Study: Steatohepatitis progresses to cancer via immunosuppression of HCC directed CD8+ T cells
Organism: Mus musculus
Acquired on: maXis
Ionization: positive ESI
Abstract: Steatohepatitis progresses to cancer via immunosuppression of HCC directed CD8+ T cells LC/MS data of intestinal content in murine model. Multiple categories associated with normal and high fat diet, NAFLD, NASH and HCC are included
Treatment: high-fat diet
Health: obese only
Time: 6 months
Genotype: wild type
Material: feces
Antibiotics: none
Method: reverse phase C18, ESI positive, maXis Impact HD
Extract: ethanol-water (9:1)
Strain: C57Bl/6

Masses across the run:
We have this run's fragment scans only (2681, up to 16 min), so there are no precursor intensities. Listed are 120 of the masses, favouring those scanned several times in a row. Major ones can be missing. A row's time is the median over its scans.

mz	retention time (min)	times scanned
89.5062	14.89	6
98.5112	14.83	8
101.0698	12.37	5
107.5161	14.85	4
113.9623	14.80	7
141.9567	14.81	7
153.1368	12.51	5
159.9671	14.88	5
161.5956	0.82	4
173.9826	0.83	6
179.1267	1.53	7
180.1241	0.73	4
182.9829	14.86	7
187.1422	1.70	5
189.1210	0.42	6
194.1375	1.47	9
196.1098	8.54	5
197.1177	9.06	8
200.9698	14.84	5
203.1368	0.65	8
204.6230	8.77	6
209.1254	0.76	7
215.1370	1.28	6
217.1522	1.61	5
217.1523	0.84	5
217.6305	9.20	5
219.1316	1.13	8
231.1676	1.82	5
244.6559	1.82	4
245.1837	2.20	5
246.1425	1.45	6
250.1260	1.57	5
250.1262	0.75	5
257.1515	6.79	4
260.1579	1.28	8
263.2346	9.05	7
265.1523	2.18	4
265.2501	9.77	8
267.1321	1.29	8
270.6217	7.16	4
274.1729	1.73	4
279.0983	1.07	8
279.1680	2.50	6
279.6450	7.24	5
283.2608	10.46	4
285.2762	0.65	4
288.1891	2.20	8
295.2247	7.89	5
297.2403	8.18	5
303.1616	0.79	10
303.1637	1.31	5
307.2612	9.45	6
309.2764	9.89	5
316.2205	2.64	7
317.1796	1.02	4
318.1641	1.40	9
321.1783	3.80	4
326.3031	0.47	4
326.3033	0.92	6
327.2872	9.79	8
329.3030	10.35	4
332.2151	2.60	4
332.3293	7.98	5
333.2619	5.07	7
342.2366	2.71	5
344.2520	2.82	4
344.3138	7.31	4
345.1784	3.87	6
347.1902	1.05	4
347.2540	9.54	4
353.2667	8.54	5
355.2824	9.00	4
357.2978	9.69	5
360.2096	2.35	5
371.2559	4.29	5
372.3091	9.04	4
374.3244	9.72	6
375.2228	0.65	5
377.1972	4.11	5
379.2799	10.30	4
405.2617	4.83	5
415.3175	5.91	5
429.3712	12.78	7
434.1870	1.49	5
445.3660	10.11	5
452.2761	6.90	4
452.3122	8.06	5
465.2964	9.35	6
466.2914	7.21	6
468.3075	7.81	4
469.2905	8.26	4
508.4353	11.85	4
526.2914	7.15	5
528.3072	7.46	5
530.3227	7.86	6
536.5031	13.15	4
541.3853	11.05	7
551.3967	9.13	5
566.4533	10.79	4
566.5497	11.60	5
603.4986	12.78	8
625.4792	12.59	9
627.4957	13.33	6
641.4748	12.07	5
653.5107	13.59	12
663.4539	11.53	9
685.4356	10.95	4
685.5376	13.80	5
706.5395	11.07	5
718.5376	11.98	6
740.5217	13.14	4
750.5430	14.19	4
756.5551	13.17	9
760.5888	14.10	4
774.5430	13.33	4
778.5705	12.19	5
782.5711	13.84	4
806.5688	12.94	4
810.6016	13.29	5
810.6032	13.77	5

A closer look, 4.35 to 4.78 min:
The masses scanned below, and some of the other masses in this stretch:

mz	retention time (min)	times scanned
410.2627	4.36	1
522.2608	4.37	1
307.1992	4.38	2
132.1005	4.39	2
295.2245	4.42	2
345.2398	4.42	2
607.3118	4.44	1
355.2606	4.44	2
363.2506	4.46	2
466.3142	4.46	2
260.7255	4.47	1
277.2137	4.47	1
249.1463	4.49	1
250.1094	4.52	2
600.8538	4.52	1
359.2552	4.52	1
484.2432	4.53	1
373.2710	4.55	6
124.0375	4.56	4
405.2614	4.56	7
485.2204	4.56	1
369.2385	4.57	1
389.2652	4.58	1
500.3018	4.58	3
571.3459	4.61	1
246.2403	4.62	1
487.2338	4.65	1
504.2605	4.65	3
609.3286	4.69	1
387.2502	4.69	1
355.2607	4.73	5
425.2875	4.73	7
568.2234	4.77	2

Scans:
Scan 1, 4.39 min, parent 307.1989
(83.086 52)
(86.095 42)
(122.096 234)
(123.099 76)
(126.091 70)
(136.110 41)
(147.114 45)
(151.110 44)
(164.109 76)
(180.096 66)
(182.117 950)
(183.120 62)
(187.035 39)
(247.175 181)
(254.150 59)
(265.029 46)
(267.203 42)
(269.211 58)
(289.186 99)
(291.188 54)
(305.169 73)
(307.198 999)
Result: Likely formula C17H26N2O3 ([M+H]+, ion C17H27N2O3+).
Assigned peaks:
- m/z 83.086 C6H11+
- m/z 86.095 C5H12N+
- m/z 122.096 C8H12N+
- m/z 126.091 C7H12NO+
- m/z 136.110 C9H14N+
- m/z 147.114 C11H15+
- m/z 151.110 C10H15O+
- m/z 182.117 C10H16NO2+
- m/z 254.150 C17H20NO+ loss of 2 H2O + NH3
- m/z 289.186 C17H25N2O2+ loss of H2O
- m/z 307.198 C17H27N2O3+ (precursor)

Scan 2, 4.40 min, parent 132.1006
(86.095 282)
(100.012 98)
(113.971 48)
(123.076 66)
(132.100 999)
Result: Likely formula C6H13NO2 ([M+H]+, ion C6H14NO2+). Likely class: Carboxylic acids and derivatives.
Assigned peaks:
- m/z 86.095 C5H12N+ loss of CH2O2
- m/z 132.100 C6H14NO2+ (precursor)
Candidates for C6H13NO2 [M+H]+, with the chance of each:
- 27% Isoleucine, CCC(C)C(N)C(=O)O
- 4% Leucine, CC(C)CC(N)C(=O)O
- 69% something else

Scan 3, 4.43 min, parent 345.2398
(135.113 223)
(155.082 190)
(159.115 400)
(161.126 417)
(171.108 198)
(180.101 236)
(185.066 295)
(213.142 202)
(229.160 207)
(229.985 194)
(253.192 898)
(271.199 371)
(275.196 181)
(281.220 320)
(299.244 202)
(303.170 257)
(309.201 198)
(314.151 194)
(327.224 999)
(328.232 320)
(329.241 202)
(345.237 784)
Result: The ion is C22H33O3+. This scan alone may not settle the call. Some main peaks are unassigned, so the spectrum may be mixed.

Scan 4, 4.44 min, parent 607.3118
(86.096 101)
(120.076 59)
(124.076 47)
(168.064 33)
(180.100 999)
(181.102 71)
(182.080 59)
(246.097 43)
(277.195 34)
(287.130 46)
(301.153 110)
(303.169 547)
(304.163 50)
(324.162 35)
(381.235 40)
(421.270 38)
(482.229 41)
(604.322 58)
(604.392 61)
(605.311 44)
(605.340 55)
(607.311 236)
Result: Likely formula C33H42N4O7 ([M+H]+, ion C33H43N4O7+). Likely class: Tetrapyrroles and derivatives.
Assigned peaks:
- m/z 86.096 C5H12N+
- m/z 120.076 C3H10N3O2+
- m/z 124.076 C7H10NO+
- m/z 180.100 C10H14NO2+
- m/z 182.080 C9H12NO3+
- m/z 287.130 C11H19N4O5+
- m/z 304.163 C16H22N3O3+
- m/z 607.311 C33H43N4O7+ (precursor)

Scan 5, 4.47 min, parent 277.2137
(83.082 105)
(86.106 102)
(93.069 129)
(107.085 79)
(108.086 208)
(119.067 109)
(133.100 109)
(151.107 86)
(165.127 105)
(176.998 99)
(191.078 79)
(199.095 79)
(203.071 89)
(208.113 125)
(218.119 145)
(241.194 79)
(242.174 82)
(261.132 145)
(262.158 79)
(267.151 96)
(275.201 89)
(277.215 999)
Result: Tentative composition C18H29O2+. This scan alone may not settle the call.

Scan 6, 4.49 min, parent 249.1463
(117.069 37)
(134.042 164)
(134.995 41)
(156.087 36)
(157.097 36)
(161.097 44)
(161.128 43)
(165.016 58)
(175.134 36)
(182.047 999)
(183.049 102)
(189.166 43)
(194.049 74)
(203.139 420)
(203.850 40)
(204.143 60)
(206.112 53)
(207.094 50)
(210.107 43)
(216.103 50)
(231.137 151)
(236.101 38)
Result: Tentative composition C15H21O3+. This scan alone may not settle the call. Some main peaks are unassigned, so the spectrum may be mixed.

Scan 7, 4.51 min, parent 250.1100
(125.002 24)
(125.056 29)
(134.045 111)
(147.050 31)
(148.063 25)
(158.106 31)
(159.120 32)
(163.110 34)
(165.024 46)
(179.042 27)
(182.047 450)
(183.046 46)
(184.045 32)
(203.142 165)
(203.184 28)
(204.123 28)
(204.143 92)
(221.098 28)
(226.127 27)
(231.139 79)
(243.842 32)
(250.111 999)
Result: [M+H]+ of C11H15N5S; best candidate, uncertain: N-(3-methylbut-2-enyl)-2-methylsulfanyl-7H-purin-6-amine, CSc1nc(NCC=C(C)C)c2[nH]cnc2n1. This scan alone may not settle the call.
Assigned peaks:
- m/z 134.045 C5H4N5+
- m/z 182.047 C6H8N5S+ loss of C5H8
- m/z 204.123 C10H14N5+ loss of CH2S
- m/z 250.111 C11H16N5S+ (precursor)
Candidates for C11H15N5S [M+H]+, with the chance of each:
- 51% N-(3-methylbut-2-enyl)-2-methylsulfanyl-7H-purin-6-amine, CSc1nc(NCC=C(C)C)c2[nH]cnc2n1
- 49% something else

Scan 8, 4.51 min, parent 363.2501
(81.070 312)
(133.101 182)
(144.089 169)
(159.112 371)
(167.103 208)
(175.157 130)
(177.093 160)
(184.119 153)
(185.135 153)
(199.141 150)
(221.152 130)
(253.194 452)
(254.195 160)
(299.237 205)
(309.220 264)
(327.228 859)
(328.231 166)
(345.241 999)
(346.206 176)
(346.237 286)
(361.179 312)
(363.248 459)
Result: Tentative composition C22H35O4+.

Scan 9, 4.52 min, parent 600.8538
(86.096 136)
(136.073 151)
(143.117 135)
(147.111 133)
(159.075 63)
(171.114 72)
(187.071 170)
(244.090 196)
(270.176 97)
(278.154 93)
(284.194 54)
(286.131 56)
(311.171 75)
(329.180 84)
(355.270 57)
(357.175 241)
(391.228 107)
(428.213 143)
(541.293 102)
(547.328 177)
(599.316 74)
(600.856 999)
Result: Low-mass fragments fit 86.096 C5H12N+. No confident formula. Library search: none.

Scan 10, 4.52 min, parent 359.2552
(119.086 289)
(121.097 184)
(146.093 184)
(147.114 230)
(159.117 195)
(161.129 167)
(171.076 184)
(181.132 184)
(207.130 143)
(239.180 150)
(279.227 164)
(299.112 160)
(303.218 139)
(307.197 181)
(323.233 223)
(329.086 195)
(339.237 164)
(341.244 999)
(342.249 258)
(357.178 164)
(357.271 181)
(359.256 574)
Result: Tentative composition C23H35O3+.

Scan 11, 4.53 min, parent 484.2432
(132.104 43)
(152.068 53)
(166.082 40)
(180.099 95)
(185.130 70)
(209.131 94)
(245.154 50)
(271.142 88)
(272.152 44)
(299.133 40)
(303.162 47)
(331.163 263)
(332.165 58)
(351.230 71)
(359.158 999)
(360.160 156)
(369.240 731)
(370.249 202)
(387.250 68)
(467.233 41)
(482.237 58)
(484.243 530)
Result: Likely formula C26H33N3O6 ([M+H]+, ion C26H34N3O6+). This scan alone may not settle the call.
Assigned peaks:
- m/z 152.068 C8H10NO2+
- m/z 180.099 C10H14NO2+
- m/z 185.130 C14H17+
- m/z 209.131 C16H17+
- m/z 271.142 C16H19N2O2+
- m/z 331.163 C18H23N2O4+
- m/z 351.230 C24H31O2+
- m/z 369.240 C24H33O3+
- m/z 370.249 C22H32N3O2+
- m/z 484.243 C26H34N3O6+ (precursor)

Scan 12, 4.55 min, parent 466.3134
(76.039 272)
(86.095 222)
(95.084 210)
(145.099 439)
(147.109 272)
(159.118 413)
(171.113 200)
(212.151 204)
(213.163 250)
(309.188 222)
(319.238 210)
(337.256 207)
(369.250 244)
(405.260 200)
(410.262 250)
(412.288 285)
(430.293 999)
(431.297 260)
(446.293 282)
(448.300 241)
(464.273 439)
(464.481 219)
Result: Tentative composition C26H44NO6+. Likely class: Steroids and steroid derivatives.
Assigned peaks:
- m/z 76.039 C2H6NO2+
- m/z 86.095 C5H12N+
- m/z 95.084 C7H11+
- m/z 145.099 C11H13+
- m/z 213.163 C16H21+
- m/z 319.238 C24H31+
- m/z 337.256 C17H37O6+
- m/z 405.260 C24H37O5+ loss of C2H7NO
- m/z 430.293 C26H40NO4+ loss of 2 H2O
- m/z 448.300 C26H42NO5+ loss of H2O

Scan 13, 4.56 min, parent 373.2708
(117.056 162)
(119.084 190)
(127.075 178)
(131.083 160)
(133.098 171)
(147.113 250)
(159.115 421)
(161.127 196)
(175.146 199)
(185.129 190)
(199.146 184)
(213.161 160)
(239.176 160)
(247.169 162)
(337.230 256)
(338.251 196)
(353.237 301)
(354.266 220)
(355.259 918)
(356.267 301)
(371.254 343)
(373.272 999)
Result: Tentative composition C24H37O3+.

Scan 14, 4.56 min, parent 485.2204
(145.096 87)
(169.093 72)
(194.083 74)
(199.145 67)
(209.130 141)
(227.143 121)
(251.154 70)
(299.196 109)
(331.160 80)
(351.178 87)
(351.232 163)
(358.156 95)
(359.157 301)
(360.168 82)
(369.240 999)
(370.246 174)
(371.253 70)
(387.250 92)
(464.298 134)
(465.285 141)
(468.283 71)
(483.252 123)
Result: Tentative composition C24H37O8S+. This scan alone may not settle the call.
Assigned peaks:
- m/z 199.145 C15H19+
- m/z 209.130 C16H17+
- m/z 227.143 C13H23OS+
- m/z 299.196 C20H27O2+
- m/z 369.240 C21H37O3S+
- m/z 387.250 C24H35O4+ loss of H2O4S

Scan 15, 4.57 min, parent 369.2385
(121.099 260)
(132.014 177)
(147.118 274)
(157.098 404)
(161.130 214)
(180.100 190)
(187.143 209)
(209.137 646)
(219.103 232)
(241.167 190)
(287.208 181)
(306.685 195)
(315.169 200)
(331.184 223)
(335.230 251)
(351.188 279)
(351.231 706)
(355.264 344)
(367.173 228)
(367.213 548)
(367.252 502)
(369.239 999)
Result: The ion is C24H33O3+. Possibly formed in the source. Some main peaks are unassigned, so the spectrum may be mixed.

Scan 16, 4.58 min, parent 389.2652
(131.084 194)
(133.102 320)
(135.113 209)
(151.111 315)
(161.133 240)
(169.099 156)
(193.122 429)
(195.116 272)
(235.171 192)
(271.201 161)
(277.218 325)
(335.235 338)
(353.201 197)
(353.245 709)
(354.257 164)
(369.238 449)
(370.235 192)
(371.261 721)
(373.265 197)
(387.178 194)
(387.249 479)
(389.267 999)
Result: Tentative composition C24H37O4+.

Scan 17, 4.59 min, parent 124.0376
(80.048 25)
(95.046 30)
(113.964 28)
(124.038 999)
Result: Tentative composition C6H6NO2+. This scan alone may not settle the call.

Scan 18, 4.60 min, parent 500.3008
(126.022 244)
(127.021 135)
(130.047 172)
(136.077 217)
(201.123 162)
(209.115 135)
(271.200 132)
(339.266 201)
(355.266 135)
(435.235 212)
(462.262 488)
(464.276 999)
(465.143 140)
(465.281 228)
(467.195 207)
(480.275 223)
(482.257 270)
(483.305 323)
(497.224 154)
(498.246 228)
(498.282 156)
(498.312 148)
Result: Tentative composition C26H46NO6S+.

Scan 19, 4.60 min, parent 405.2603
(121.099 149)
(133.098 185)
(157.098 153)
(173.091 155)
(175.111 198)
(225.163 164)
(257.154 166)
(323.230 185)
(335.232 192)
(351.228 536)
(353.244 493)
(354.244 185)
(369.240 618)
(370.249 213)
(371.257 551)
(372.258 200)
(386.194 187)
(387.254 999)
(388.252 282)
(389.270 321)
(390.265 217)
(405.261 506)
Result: The ion is C24H37O5+. This scan alone may not settle the call.

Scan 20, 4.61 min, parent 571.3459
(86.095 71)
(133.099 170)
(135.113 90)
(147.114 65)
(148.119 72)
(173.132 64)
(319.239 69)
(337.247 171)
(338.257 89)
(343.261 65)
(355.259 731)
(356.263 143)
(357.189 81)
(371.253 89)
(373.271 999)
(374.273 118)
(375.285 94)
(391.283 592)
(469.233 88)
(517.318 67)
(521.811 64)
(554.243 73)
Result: Likely formula C30H50O10 ([M+H]+, ion C30H51O10+). This scan alone may not settle the call.
Assigned peaks:
- m/z 133.099 C10H13+
- m/z 147.114 C11H15+
- m/z 173.132 C13H17+
- m/z 343.261 C23H35O2+
- m/z 357.189 C18H29O7+
- m/z 373.271 C24H37O3+
- m/z 375.285 C24H39O3+
- m/z 391.283 C24H39O4+
Candidates for C30H50O10 [M+H]+, with the chance of each:
- 11% CC(CCC(=O)O)C1CCC2C3C(O)CC4CC(OC5OC(CO)C(O)C(O)C5O)CCC4(C)C3CC(O)C12C
- 7% CC(CCC(=O)O)C1CCC2C3C(O)C(O)C4CC(OC5OC(CO)C(O)C(O)C5O)CCC4(C)C3CCC12C
- 82% something else

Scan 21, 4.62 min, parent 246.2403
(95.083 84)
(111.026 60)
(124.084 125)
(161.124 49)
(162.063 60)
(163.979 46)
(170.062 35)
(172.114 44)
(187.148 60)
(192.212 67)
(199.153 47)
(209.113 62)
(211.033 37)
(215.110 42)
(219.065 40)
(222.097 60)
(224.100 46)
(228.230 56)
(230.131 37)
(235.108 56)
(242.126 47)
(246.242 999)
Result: The ion is C14H32NO2+. This scan alone may not settle the call.

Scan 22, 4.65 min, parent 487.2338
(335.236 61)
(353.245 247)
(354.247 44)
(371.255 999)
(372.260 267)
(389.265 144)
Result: Likely formula C24H38O8S ([M+H]+, ion C24H39O8S+). Likely class: Steroids and steroid derivatives.
Assigned peaks:
- m/z 335.236 C21H35OS+
- m/z 353.245 C21H37O2S+
- m/z 371.255 C21H39O3S+
- m/z 389.265 C24H37O4+ loss of H2O4S
Candidates for C24H38O8S [M+H]+, with the chance of each:
- 32% CC(CCC(=O)O)C1CCC2C3C(OS(=O)(=O)O)CC4CC(=O)CCC4(C)C3CC(O)C12C
- 4% CC(CCC(=O)O)C1CCC2C3C(O)CC4CC(=O)CCC4(C)C3CC(OS(=O)(=O)O)C12C (in silico)
- 3% CC(CCC(=O)O)C1CCC2C3C(O)C=C4CC(OS(=O)(=O)O)CCC4(C)C3CC(O)C12C (in silico)
- 61% something else

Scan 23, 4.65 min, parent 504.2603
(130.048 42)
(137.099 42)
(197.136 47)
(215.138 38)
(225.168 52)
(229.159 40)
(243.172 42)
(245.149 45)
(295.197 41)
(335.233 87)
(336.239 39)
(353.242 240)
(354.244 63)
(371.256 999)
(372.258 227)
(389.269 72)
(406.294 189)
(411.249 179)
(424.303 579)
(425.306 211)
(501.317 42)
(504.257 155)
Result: Appears at about the same time as scan 22, and together they fit one molecule, C24H38O8S, as [M+H]+ there and [M+NH4]+ here. The ion is then C24H42NO8S+.
Assigned peaks:
- m/z 197.136 C12H21S+
- m/z 229.159 C13H25OS+
- m/z 243.172 C17H23O+
- m/z 371.256 C21H39O3S+
- m/z 389.269 C21H41O4S+
- m/z 406.294 C24H40NO4+ loss of H2O4S
- m/z 411.249 C23H39O4S+ loss of CH3NO4
- m/z 424.303 C24H42NO5+ loss of SO3
- m/z 504.257 C24H42NO8S+ (precursor)

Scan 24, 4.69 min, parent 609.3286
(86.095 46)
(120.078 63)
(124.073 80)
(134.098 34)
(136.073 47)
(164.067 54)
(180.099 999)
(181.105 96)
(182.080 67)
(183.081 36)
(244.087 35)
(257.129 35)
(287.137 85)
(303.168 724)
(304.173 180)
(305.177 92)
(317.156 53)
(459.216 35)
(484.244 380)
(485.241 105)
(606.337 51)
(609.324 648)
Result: Likely formula C33H44N4O7 ([M+H]+, ion C33H45N4O7+). Likely class: Tetrapyrroles and derivatives.
Assigned peaks:
- m/z 86.095 C5H12N+
- m/z 180.099 C10H14NO2+
- m/z 182.080 C9H12NO3+
- m/z 287.137 C16H19N2O3+
- m/z 303.168 C17H23N2O3+
- m/z 305.177 C12H25N4O5+
- m/z 485.241 C30H33N2O4+
- m/z 609.324 C33H45N4O7+ (precursor)

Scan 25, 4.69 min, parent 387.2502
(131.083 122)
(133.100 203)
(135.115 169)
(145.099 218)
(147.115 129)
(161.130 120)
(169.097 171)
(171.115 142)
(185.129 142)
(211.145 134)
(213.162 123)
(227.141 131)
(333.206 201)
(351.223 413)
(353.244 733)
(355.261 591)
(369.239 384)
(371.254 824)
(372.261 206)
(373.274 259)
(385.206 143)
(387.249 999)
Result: Tentative composition C24H35O4+. Possibly formed in the source.

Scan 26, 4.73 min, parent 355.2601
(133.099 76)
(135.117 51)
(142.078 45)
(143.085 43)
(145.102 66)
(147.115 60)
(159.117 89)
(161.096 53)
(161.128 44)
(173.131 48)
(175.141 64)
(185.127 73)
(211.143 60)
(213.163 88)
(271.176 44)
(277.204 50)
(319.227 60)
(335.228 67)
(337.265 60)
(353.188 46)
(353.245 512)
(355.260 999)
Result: The ion is C24H35O2+. This scan alone may not settle the call.

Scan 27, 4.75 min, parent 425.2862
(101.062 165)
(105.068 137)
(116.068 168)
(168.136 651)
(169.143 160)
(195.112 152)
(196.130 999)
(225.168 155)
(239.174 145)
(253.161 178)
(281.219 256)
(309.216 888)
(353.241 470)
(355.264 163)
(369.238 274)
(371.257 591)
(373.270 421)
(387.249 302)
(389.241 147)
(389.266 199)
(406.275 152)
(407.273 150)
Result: Tentative composition C24H41O6+. This scan alone may not settle the call.

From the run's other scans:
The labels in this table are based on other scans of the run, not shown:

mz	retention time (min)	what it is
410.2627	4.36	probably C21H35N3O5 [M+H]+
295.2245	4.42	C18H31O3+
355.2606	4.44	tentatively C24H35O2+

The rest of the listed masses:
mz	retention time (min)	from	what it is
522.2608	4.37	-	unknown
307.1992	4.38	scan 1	probably C17H26N2O3 [M+H]+
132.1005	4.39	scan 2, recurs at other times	probably C6H13NO2 [M+H]+ (perhaps background, or a peak's tail)
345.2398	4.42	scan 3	probably C22H33O3+ (the spectrum may be mixed)
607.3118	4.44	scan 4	probably C33H42N4O7 [M+H]+
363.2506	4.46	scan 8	tentatively C22H35O4+
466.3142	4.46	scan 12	tentatively C26H44NO6+
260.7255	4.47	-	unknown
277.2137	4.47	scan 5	tentatively C18H29O2+
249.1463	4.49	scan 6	tentatively C15H21O3+ (the spectrum may be mixed)
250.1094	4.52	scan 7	tentatively N-(3-methylbut-2-enyl)-2-methylsulfanyl-7H-purin-6-amine, C11H15N5S [M+H]+
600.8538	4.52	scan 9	unknown
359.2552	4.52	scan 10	tentatively C23H35O3+
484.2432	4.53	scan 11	probably C26H33N3O6 [M+H]+
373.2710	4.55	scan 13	tentatively C24H37O3+
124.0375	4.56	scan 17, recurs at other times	tentatively C6H6NO2+ (perhaps background, or a peak's tail)
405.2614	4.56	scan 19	probably C24H37O5+
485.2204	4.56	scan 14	tentatively C24H37O8S+
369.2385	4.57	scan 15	probably C24H33O3+ (the spectrum may be mixed)
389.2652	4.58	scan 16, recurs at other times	tentatively C24H37O4+ (perhaps background, or a peak's tail)
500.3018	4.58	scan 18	tentatively C26H46NO6S+
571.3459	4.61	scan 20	probably C30H50O10 [M+H]+
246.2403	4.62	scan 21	probably C14H32NO2+
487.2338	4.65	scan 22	probably C24H38O8S [M+H]+
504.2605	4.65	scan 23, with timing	probably [M+NH4]+ of the molecule that gives 487.2338 (C24H38O8S)
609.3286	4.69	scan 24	probably C33H44N4O7 [M+H]+
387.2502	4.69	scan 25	tentatively C24H35O4+
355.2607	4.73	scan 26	probably C24H35O2+
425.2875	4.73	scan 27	tentatively C24H41O6+
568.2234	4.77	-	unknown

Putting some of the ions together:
- At 4.65 min, 2 masses probably come from one molecule, C24H38O8S: 487.2338 [M+H]+ and 504.2605 [M+NH4]+.